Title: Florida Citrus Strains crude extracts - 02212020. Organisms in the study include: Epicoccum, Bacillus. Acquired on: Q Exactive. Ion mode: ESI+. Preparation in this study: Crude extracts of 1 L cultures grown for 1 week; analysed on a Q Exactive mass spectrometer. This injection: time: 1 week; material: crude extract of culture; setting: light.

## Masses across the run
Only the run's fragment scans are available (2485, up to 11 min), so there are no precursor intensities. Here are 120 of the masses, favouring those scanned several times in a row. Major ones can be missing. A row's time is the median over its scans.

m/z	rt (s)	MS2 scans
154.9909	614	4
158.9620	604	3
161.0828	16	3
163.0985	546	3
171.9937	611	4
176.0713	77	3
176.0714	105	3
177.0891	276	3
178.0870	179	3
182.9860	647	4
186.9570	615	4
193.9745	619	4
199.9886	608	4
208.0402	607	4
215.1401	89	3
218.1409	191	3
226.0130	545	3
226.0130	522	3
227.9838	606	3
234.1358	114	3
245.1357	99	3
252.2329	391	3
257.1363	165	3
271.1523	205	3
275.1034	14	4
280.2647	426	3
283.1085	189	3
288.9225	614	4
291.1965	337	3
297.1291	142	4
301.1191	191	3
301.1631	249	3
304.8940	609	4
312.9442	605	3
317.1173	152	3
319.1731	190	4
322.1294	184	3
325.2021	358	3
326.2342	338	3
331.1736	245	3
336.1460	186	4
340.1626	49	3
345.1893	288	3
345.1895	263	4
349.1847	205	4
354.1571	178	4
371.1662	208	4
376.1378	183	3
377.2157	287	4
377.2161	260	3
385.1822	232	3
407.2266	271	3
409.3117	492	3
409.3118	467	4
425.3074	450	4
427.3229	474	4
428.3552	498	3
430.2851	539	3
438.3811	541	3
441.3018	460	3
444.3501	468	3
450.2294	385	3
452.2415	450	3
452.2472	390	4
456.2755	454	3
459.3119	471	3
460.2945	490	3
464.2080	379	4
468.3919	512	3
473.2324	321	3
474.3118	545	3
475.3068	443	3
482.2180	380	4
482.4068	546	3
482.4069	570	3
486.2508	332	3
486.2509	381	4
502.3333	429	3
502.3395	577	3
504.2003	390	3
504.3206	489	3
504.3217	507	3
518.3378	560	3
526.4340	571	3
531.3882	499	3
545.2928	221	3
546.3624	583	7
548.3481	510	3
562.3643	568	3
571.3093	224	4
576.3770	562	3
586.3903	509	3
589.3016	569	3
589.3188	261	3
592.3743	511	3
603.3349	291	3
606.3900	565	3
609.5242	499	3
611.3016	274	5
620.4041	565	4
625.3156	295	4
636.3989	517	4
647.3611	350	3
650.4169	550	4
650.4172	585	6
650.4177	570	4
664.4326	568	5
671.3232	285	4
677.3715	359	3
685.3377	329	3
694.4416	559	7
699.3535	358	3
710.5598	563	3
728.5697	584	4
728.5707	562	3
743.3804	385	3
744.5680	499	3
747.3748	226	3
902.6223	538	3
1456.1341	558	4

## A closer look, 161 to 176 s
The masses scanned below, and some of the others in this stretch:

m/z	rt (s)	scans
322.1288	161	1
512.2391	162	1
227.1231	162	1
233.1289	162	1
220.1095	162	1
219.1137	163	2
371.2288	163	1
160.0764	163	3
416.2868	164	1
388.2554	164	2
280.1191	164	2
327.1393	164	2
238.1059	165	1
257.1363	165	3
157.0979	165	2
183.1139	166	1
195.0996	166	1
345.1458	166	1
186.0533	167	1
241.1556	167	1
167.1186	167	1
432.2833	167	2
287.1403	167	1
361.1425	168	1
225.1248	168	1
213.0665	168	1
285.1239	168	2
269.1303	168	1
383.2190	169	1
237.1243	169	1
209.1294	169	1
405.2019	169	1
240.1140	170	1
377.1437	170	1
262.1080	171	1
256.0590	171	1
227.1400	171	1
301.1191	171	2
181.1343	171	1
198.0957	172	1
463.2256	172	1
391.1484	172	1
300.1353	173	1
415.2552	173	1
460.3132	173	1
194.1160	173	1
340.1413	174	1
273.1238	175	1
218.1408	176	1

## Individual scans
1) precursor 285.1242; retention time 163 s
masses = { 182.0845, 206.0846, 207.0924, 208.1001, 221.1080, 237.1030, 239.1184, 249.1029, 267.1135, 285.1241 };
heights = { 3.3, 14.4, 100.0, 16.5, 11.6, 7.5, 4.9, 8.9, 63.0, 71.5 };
Likely formula C16H16N2O3 ([M+H]+, ion C16H17N2O3+). Confidence 0.96.
Assigned peaks:
206.0846: C14H10N2+•
207.0924: C14H11N2+ (C2H6O3 lost)
208.1001: C14H12N2+•
221.1080: C15H13N2+ (CH2O2 + H2O lost)
237.1030: C15H13N2O+ (CH4O2 lost)
239.1184: C15H15N2O+ (CH2O2 lost)
249.1029: C16H13N2O+ (2 H2O lost)
267.1135: C16H15N2O2+ (H2O lost)
285.1241: C16H17N2O3+ (precursor)
Possible structures for C16H16N2O3 [M+H]+ (probability):
5-(9H-pyrido[3,4-b]indol-1-yl)pent-4-ene-1,2,3-triol, OCC(O)C(O)C=Cc1nccc2c1[nH]c1ccccc12, p=0.49
Fusarindole D, O=C(CCC(O)CO)c1nccc2c1[nH]c1ccccc12, p=0.07
Fusarindole E, O=C(c1nccc2c1[nH]c1ccccc12)C(O)CCCO, p=0.05
4-benzo[g]quinoxalin-3-ylbutane-1,1,2-triol, OC(O)C(O)CCc1cnc2cc3ccccc3cc2n1, p=0.04
not listed, p=0.35

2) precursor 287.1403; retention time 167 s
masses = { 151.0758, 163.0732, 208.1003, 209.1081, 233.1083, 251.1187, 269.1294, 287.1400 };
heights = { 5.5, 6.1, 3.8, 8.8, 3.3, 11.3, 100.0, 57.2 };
Likely formula C16H18N2O3 ([M+H]+, ion C16H19N2O3+). Confidence 0.98. Likely class: Harmala alkaloids.
Assigned peaks:
151.0758: C9H11O2+
209.1081: C14H13N2+ (C2H6O3 lost)
251.1187: C16H15N2O+ (2 H2O lost)
269.1294: C16H17N2O2+ (H2O lost)
287.1400: C16H19N2O3+ (precursor)
Possible structures for C16H18N2O3 [M+H]+ (probability):
OCC(O)C(O)CCc1nccc2c1[nH]c1ccccc12 (in silico), p=0.11
not listed, p=0.89

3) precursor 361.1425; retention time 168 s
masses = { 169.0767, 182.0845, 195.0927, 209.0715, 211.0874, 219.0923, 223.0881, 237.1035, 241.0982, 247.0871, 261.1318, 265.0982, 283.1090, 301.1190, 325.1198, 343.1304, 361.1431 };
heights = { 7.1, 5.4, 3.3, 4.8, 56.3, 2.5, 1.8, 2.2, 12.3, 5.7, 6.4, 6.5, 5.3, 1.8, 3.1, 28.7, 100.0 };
Best ion formula, uncertain: C19H17N6O2+. Confidence 0.67.
Assigned peaks:
169.0767: C11H9N2+
195.0927: C13H11N2+
209.0715: C13H9N2O+
211.0874: C13H11N2O+
219.0923: C15H11N2+
241.0982: C14H13N2O2+
247.0871: C16H11N2O+
265.0982: C16H13N2O2+ (C3H4N4 lost)
361.1431: C19H17N6O2+ (precursor)

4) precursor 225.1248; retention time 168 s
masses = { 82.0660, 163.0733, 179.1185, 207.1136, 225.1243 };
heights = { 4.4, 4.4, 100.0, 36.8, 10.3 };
Likely formula C11H16N2O3 ([M+H]+, ion C11H17N2O3+). Confidence 0.89. Likely class: Carboxylic acids and derivatives.
Assigned peaks:
82.0660: C5H8N+
179.1185: C10H15N2O+ (CH2O2 lost)
207.1136: C11H15N2O2+ (H2O lost)
225.1243: C11H17N2O3+ (precursor)
Possible structures for C11H16N2O3 [M+H]+ (probability):
O=C1C2CCCN2C(=O)C2(O)CCCCN12 (in silico), p=0.06
O=C1C2CCCCN2C(=O)C2(O)CCCN12 (in silico), p=0.06
not listed, p=0.88

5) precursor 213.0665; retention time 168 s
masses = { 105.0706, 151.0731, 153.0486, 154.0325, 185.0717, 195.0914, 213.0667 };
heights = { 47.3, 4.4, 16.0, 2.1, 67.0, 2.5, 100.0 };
Likely formula C12H8N2O2 ([M+H]+, ion C12H9N2O2+). Confidence 0.98.
Assigned peaks:
185.0717: C11H9N2O+ (CO lost)
213.0667: C12H9N2O2+ (precursor)
Possible structures for C12H8N2O2 [M+H]+ (probability):
9H-pyrido[3,4-b]indole-3-carboxylic acid, O=C(O)c1cc2c(cn1)[nH]c1ccccc12, p=0.18
9H-Pyrido[3,4-b]indole-1-carboxylic acid, O=C(O)c1nccc2c1[nH]c1ccccc12, p=0.04
not listed, p=0.78

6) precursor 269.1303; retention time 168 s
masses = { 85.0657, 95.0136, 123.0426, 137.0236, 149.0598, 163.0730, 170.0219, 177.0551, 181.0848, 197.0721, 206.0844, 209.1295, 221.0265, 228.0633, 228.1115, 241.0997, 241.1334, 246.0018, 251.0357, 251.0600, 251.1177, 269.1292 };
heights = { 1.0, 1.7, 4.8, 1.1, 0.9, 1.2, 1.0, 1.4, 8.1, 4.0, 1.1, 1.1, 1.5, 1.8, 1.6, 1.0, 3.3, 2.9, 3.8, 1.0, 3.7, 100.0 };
Best ion formula, uncertain: C16H17N2O2+. Another ion of the same compound would help confirm this.

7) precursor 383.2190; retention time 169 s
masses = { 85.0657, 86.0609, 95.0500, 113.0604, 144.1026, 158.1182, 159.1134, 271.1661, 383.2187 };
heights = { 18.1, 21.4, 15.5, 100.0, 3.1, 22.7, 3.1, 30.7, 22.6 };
Best ion formula, uncertain: C19H31N2O6+. Confidence 0.68.
Assigned peaks:
85.0657: C5H9O+
86.0609: C4H8NO+
95.0500: C6H7O+
113.0604: C6H9O2+
158.1182: C8H16NO2+
271.1661: C13H23N2O4+
383.2187: C19H31N2O6+ (precursor)

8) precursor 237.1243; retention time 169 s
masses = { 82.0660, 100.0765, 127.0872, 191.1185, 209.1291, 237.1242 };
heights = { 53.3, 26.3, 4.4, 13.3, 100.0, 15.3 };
The ion is C12H17N2O3+. Confidence 0.99.
Assigned peaks:
82.0660: C5H8N+
100.0765: C5H10NO+
127.0872: C6H11N2O+
191.1185: C11H15N2O+ (CH2O2 lost)
209.1291: C11H17N2O2+ (CO lost)
237.1242: C12H17N2O3+ (precursor)

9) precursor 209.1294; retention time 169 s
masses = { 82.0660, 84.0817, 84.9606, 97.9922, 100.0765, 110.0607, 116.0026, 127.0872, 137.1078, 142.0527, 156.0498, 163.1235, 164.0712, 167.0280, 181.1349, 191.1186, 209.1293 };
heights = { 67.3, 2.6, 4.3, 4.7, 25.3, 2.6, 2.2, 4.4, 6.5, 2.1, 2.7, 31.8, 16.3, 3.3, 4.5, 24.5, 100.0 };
The ion is C11H17N2O2+. Confidence 0.97.
Assigned peaks:
82.0660: C5H8N+
100.0765: C5H10NO+
127.0872: C6H11N2O+ (C5H6O lost)
137.1078: C8H13N2+ (C3H4O2 lost)
163.1235: C10H15N2+ (CH2O2 lost)
164.0712: C9H10NO2+ (C2H7N lost)
181.1349: C10H17N2O+ (CO lost)
191.1186: C11H15N2O+ (H2O lost)
209.1293: C11H17N2O2+ (precursor)

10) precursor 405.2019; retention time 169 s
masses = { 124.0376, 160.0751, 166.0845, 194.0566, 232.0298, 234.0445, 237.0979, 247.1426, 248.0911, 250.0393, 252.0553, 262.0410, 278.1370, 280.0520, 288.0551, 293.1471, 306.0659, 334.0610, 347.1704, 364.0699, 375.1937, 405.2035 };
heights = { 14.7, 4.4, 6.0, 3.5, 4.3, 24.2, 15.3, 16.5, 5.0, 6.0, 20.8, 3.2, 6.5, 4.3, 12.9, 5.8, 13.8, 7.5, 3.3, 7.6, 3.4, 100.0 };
No formula scored well. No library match.

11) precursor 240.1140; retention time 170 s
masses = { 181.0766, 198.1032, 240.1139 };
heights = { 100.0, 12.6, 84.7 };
Likely formula C14H13N3O ([M+H]+, ion C14H14N3O+). Confidence 0.97.
Assigned peaks:
181.0766: C12H9N2+ (C2H5NO lost)
198.1032: C12H12N3+ (C2H2O lost)
240.1139: C14H14N3O+ (precursor)
Possible structures for C14H13N3O [M+H]+ (probability):
CC(=O)NCc1nccc2c1[nH]c1ccccc12 (in silico), p=0.10
N-(4-quinoxalin-6-ylbut-3-ynyl)acetamide, CC(=O)NCCC#Cc1ccc2nccnc2c1, p=0.05
N-(4-quinoxalin-2-ylbut-3-ynyl)acetamide, CC(=O)NCCC#Cc1cnc2ccccc2n1, p=0.04
not listed, p=0.81

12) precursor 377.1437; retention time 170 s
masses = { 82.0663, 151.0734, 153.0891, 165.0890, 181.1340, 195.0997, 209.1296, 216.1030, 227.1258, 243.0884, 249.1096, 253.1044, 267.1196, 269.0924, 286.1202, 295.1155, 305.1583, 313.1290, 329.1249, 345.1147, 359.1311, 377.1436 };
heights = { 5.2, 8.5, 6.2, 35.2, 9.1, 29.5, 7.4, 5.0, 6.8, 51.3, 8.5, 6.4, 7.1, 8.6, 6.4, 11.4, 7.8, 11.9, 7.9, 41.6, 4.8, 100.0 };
Neutral losses: CH2O2 + H2O to 313.1290. No formula scored well. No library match.

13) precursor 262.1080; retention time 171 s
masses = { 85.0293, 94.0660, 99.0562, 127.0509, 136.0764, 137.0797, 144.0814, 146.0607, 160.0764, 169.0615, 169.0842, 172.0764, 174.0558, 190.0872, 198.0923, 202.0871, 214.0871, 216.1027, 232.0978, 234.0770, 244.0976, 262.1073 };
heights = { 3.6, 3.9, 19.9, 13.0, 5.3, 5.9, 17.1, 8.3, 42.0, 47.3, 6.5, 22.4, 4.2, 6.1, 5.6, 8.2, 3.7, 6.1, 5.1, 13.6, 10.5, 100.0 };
Probably not a sample metabolite as such: calcium adduct ion, CaC8H20N3O4+. Confidence 0.58.

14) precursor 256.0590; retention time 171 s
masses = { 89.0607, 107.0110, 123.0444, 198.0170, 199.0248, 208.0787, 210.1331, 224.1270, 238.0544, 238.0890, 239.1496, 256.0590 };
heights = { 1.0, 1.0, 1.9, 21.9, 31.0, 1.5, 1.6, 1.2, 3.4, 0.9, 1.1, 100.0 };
Likely formula C12H11NO4 ([M+Na]+, ion C12H11NNaO4+). Confidence 0.95.
Assigned peaks:
123.0444: C7H7O2+
198.0170: C9H5NNaO3+ (C3H6O lost)
199.0248: C9H6NNaO3+•
256.0590: C12H11NNaO4+ (precursor)

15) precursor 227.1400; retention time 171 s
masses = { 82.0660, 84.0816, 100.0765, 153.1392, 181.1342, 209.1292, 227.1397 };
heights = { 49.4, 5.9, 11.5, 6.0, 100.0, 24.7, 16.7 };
Likely formula C11H18N2O3 ([M+H]+, ion C11H19N2O3+). Confidence 0.86. Likely class: Carboxylic acids and derivatives.
Assigned peaks:
82.0660: C5H8N+
84.0816: C5H10N+
100.0765: C5H10NO+
153.1392: C9H17N2+ (C2H2O3 lost)
181.1342: C10H17N2O+ (CH2O2 lost)
209.1292: C11H17N2O2+ (H2O lost)
227.1397: C11H19N2O3+ (precursor)
Possible structures for C11H18N2O3 [M+H]+ (probability):
CC(C)C(NC(=O)C1CCCC=N1)C(=O)O (in silico), p=0.18
not listed, p=0.82

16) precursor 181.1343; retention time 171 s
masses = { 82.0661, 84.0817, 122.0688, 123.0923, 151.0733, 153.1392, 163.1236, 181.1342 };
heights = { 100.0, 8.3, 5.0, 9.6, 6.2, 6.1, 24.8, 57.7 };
The ion is C10H17N2O+. Confidence 0.97.
Assigned peaks:
82.0661: C5H8N+ (C5H9NO lost)
84.0817: C5H10N+ (C5H7NO lost)
123.0923: C7H11N2+ (C3H6O lost)
153.1392: C9H17N2+ (CO lost)
163.1236: C10H15N2+ (H2O lost)
181.1342: C10H17N2O+ (precursor)

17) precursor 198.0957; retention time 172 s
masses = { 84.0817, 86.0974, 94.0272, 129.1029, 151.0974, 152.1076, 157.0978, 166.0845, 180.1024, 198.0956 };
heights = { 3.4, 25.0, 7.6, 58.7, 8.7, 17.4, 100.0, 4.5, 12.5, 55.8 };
By mass alone: 152.1076 C9H14NO+, 86.0974 C5H12N+. No formula scored well. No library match.

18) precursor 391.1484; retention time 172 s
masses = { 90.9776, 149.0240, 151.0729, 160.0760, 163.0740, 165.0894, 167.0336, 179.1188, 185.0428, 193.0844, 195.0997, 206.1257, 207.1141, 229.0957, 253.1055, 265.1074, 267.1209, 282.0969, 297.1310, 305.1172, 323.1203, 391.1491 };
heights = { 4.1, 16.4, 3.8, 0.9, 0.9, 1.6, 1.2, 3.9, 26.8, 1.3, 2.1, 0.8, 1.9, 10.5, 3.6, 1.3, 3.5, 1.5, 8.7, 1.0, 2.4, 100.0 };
Best ion formula, uncertain: C17H24N2NaO7+. Confidence 0.51.
Assigned peaks:
149.0240: C8H5O3+
165.0894: C8H14NaO2+
179.1188: C10H15N2O+
185.0428: C6H10NaO5+
193.0844: C9H14NaO3+
195.0997: C9H16NaO3+
207.1141: C11H15N2O2+
229.0957: C11H14N2NaO2+
265.1074: C14H17O5+
282.0969: C11H17NNaO6+
391.1491: C17H24N2NaO7+ (precursor)

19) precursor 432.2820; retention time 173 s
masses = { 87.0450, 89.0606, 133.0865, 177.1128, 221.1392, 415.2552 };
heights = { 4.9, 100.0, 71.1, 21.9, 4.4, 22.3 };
[M+NH4]+ of C18H38O10, probably Nonaethylene glycol, OCCOCCOCCOCCOCCOCCOCCOCCOCCO. Confidence 0.88. Likely class: Organooxygen compounds.
Assigned peaks:
87.0450: C4H7O2+
89.0606: C4H9O2+ from *CCOCCO
133.0865: C6H13O3+ from *CCOCCOCCO
177.1128: C8H17O4+ from *CCOCCOCCOCCO
221.1392: C10H21O5+ from *CCOCCOCCOCCOCCO
415.2552: C18H39O10+ (NH3 lost)
Possible structures for C18H38O10 [M+NH4]+ (probability):
Nonaethylene glycol, OCCOCCOCCOCCOCCOCCOCCOCCOCCO, p=0.88
not listed, p=0.12

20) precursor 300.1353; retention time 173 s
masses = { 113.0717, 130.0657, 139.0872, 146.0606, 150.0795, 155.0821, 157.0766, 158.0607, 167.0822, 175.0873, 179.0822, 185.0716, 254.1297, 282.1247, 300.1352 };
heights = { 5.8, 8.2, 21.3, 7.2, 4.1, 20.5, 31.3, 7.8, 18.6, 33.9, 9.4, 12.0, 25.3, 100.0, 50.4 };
[M+H]+ of C16H17N3O3; a weak lead is O=C1C2CC3(O)c4ccccc4NC3N2C(=O)C2CCCN12 or something close to it. Confidence 0.52. Likely class: Indoles and derivatives.
Assigned peaks:
113.0717: C5H9N2O+
130.0657: C9H8N+
139.0872: C7H11N2O+
146.0606: C9H8NO+
155.0821: C7H11N2O2+
157.0766: C10H9N2+
158.0607: C10H8NO+
167.0822: C8H11N2O2+
175.0873: C10H11N2O+
179.0822: C9H11N2O2+
185.0716: C11H9N2O+
254.1297: C15H16N3O+ (CH2O2 lost)
282.1247: C16H16N3O2+ (H2O lost)
300.1352: C16H18N3O3+ (precursor)

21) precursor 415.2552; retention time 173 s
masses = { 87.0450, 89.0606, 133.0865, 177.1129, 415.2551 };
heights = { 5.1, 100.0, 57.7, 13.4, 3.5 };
Formula C18H38O10, ion [M+H]+. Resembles Nonaethylene glycol (C(COCCOCCO)OCCOCCOCCOCCOCCOCCO) but not peak for peak; possibly an isomer. Compound class: Organic oxygen compounds / Organooxygen compounds.
Assigned peaks:
87.0450: C4H7O2+
89.0606: C4H9O2+
133.0865: C6H13O3+
177.1129: C8H17O4+
415.2551: C18H39O10+ (precursor)

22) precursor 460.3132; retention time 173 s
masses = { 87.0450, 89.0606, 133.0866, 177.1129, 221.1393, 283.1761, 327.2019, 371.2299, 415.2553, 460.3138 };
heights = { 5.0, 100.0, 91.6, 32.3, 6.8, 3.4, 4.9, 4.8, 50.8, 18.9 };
Tentatively PEG-10EO, CCOCCOCCOCCOCCOCCOCCOCCOCCOCCO (C20H42O10, [M+NH4]+). Confidence 0.55. Likely class: Organooxygen compounds.
Assigned peaks:
87.0450: C4H7O2+
89.0606: C4H9O2+
133.0866: C6H13O3+
177.1129: C8H17O4+
221.1393: C10H21O5+
327.2019: C14H31O8+
371.2299: C16H35O9+ (C4H11NO lost)
415.2553: C18H39O10+ (C2H7N lost)
460.3138: C20H46NO10+ (precursor)
Possible structures for C20H42O10 [M+NH4]+ (probability):
PEG-10EO, CCOCCOCCOCCOCCOCCOCCOCCOCCOCCO, p=0.55
not listed, p=0.45

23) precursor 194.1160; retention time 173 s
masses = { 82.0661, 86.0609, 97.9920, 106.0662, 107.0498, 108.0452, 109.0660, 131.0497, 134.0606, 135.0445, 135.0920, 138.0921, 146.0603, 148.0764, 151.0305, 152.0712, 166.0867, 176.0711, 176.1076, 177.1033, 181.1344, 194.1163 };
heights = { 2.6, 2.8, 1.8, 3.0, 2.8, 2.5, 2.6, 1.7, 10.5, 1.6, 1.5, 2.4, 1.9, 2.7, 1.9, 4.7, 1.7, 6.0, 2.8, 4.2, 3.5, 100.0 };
Best ion formula, uncertain: C9H17NNaO2+. This spectrum alone may not be enough to confirm it.

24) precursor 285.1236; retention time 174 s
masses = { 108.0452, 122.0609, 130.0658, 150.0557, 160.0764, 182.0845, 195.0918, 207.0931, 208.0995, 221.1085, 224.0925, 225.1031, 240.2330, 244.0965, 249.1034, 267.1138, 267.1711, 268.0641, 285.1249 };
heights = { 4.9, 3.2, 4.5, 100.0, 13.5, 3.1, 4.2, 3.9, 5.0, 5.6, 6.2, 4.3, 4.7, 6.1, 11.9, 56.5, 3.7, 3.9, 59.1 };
Likely formula C16H16N2O3 ([M+H]+, ion C16H17N2O3+). This scan alone may not settle the call. Confidence 0.80.
Assigned peaks:
108.0452: C6H6NO+
130.0658: C9H8N+
150.0557: C8H8NO2+
160.0764: C10H10NO+
195.0918: C13H11N2+ (C3H6O3 lost)
221.1085: C15H13N2+ (CH2O2 + H2O lost)
225.1031: C14H13N2O+ (C2H4O2 lost)
249.1034: C16H13N2O+ (2 H2O lost)
267.1138: C16H15N2O2+ (H2O lost)
285.1249: C16H17N2O3+ (precursor)
Possible structures for C16H16N2O3 [M+H]+ (probability):
5-(9H-pyrido[3,4-b]indol-1-yl)pent-4-ene-1,2,3-triol, OCC(O)C(O)C=Cc1nccc2c1[nH]c1ccccc12, p=0.39
Fusarindole D, O=C(CCC(O)CO)c1nccc2c1[nH]c1ccccc12, p=0.05
Fusarindole E, O=C(c1nccc2c1[nH]c1ccccc12)C(O)CCCO, p=0.04
4-benzo[g]quinoxalin-3-ylbutane-1,1,2-triol, OC(O)C(O)CCc1cnc2cc3ccccc3cc2n1, p=0.03
not listed, p=0.49

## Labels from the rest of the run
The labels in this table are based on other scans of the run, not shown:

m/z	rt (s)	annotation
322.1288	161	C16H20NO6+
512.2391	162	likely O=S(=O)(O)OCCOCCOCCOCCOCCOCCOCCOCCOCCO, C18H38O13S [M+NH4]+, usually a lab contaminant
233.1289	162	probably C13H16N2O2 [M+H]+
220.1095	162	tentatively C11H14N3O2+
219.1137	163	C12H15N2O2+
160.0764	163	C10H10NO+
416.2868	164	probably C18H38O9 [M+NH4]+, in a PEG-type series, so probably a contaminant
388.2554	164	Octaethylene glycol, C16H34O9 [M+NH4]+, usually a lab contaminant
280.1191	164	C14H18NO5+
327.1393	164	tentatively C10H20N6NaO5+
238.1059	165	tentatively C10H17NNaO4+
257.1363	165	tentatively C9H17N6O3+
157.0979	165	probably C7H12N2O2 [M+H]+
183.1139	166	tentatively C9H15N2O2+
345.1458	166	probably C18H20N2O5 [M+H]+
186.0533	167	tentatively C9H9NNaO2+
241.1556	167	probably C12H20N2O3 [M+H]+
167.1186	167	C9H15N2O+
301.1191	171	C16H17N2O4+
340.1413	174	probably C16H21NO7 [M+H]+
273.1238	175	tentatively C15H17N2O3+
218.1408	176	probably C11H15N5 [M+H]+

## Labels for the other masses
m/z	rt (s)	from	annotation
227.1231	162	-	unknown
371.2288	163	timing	probably [M+H]+ of the molecule that gives 388.2554 (Octaethylene glycol), usually a lab contaminant
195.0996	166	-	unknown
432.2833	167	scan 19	likely Nonaethylene glycol, C18H38O10 [M+NH4]+, usually a lab contaminant
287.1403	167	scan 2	probably C16H18N2O3 [M+H]+
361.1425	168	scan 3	tentatively C19H17N6O2+
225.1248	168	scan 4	probably C11H16N2O3 [M+H]+
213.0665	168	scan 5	probably C12H8N2O2 [M+H]+
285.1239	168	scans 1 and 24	probably C16H16N2O3 [M+H]+
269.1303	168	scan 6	tentatively C16H17N2O2+
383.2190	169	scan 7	tentatively C19H31N2O6+
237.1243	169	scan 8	C12H17N2O3+
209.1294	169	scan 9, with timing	probably [M+H-H2O]+ of the molecule that gives 227.1400 (C11H18N2O3)
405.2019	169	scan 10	unknown
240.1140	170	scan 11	probably C14H13N3O [M+H]+
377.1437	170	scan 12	unknown
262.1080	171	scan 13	probably a calcium adduct ion
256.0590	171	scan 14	probably C12H11NO4 [M+Na]+
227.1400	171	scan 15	probably C11H18N2O3 [M+H]+
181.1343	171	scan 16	C10H17N2O+
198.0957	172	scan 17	unknown
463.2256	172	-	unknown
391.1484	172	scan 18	tentatively C17H24N2NaO7+
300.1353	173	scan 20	tentatively O=C1C2CC3(O)c4ccccc4NC3N2C(=O)C2CCCN12 or an isomer, C16H17N3O3 [M+H]+
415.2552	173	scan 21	tentatively Nonaethylene glycol or an isomer, C18H38O10 [M+H]+, usually a lab contaminant
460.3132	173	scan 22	tentatively PEG-10EO, C20H42O10 [M+NH4]+, usually a lab contaminant
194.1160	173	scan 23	tentatively C9H17NNaO2+

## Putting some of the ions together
- At 164 s, 2 masses probably come from one molecule, Octaethylene glycol (C16H34O9), usually a lab contaminant: 388.2554 [M+NH4]+ and 371.2288 [M+H]+.
- At 171 s, 2 masses probably come from one molecule, C11H18N2O3: 227.1400 [M+H]+ and 209.1294 [M+H-H2O]+.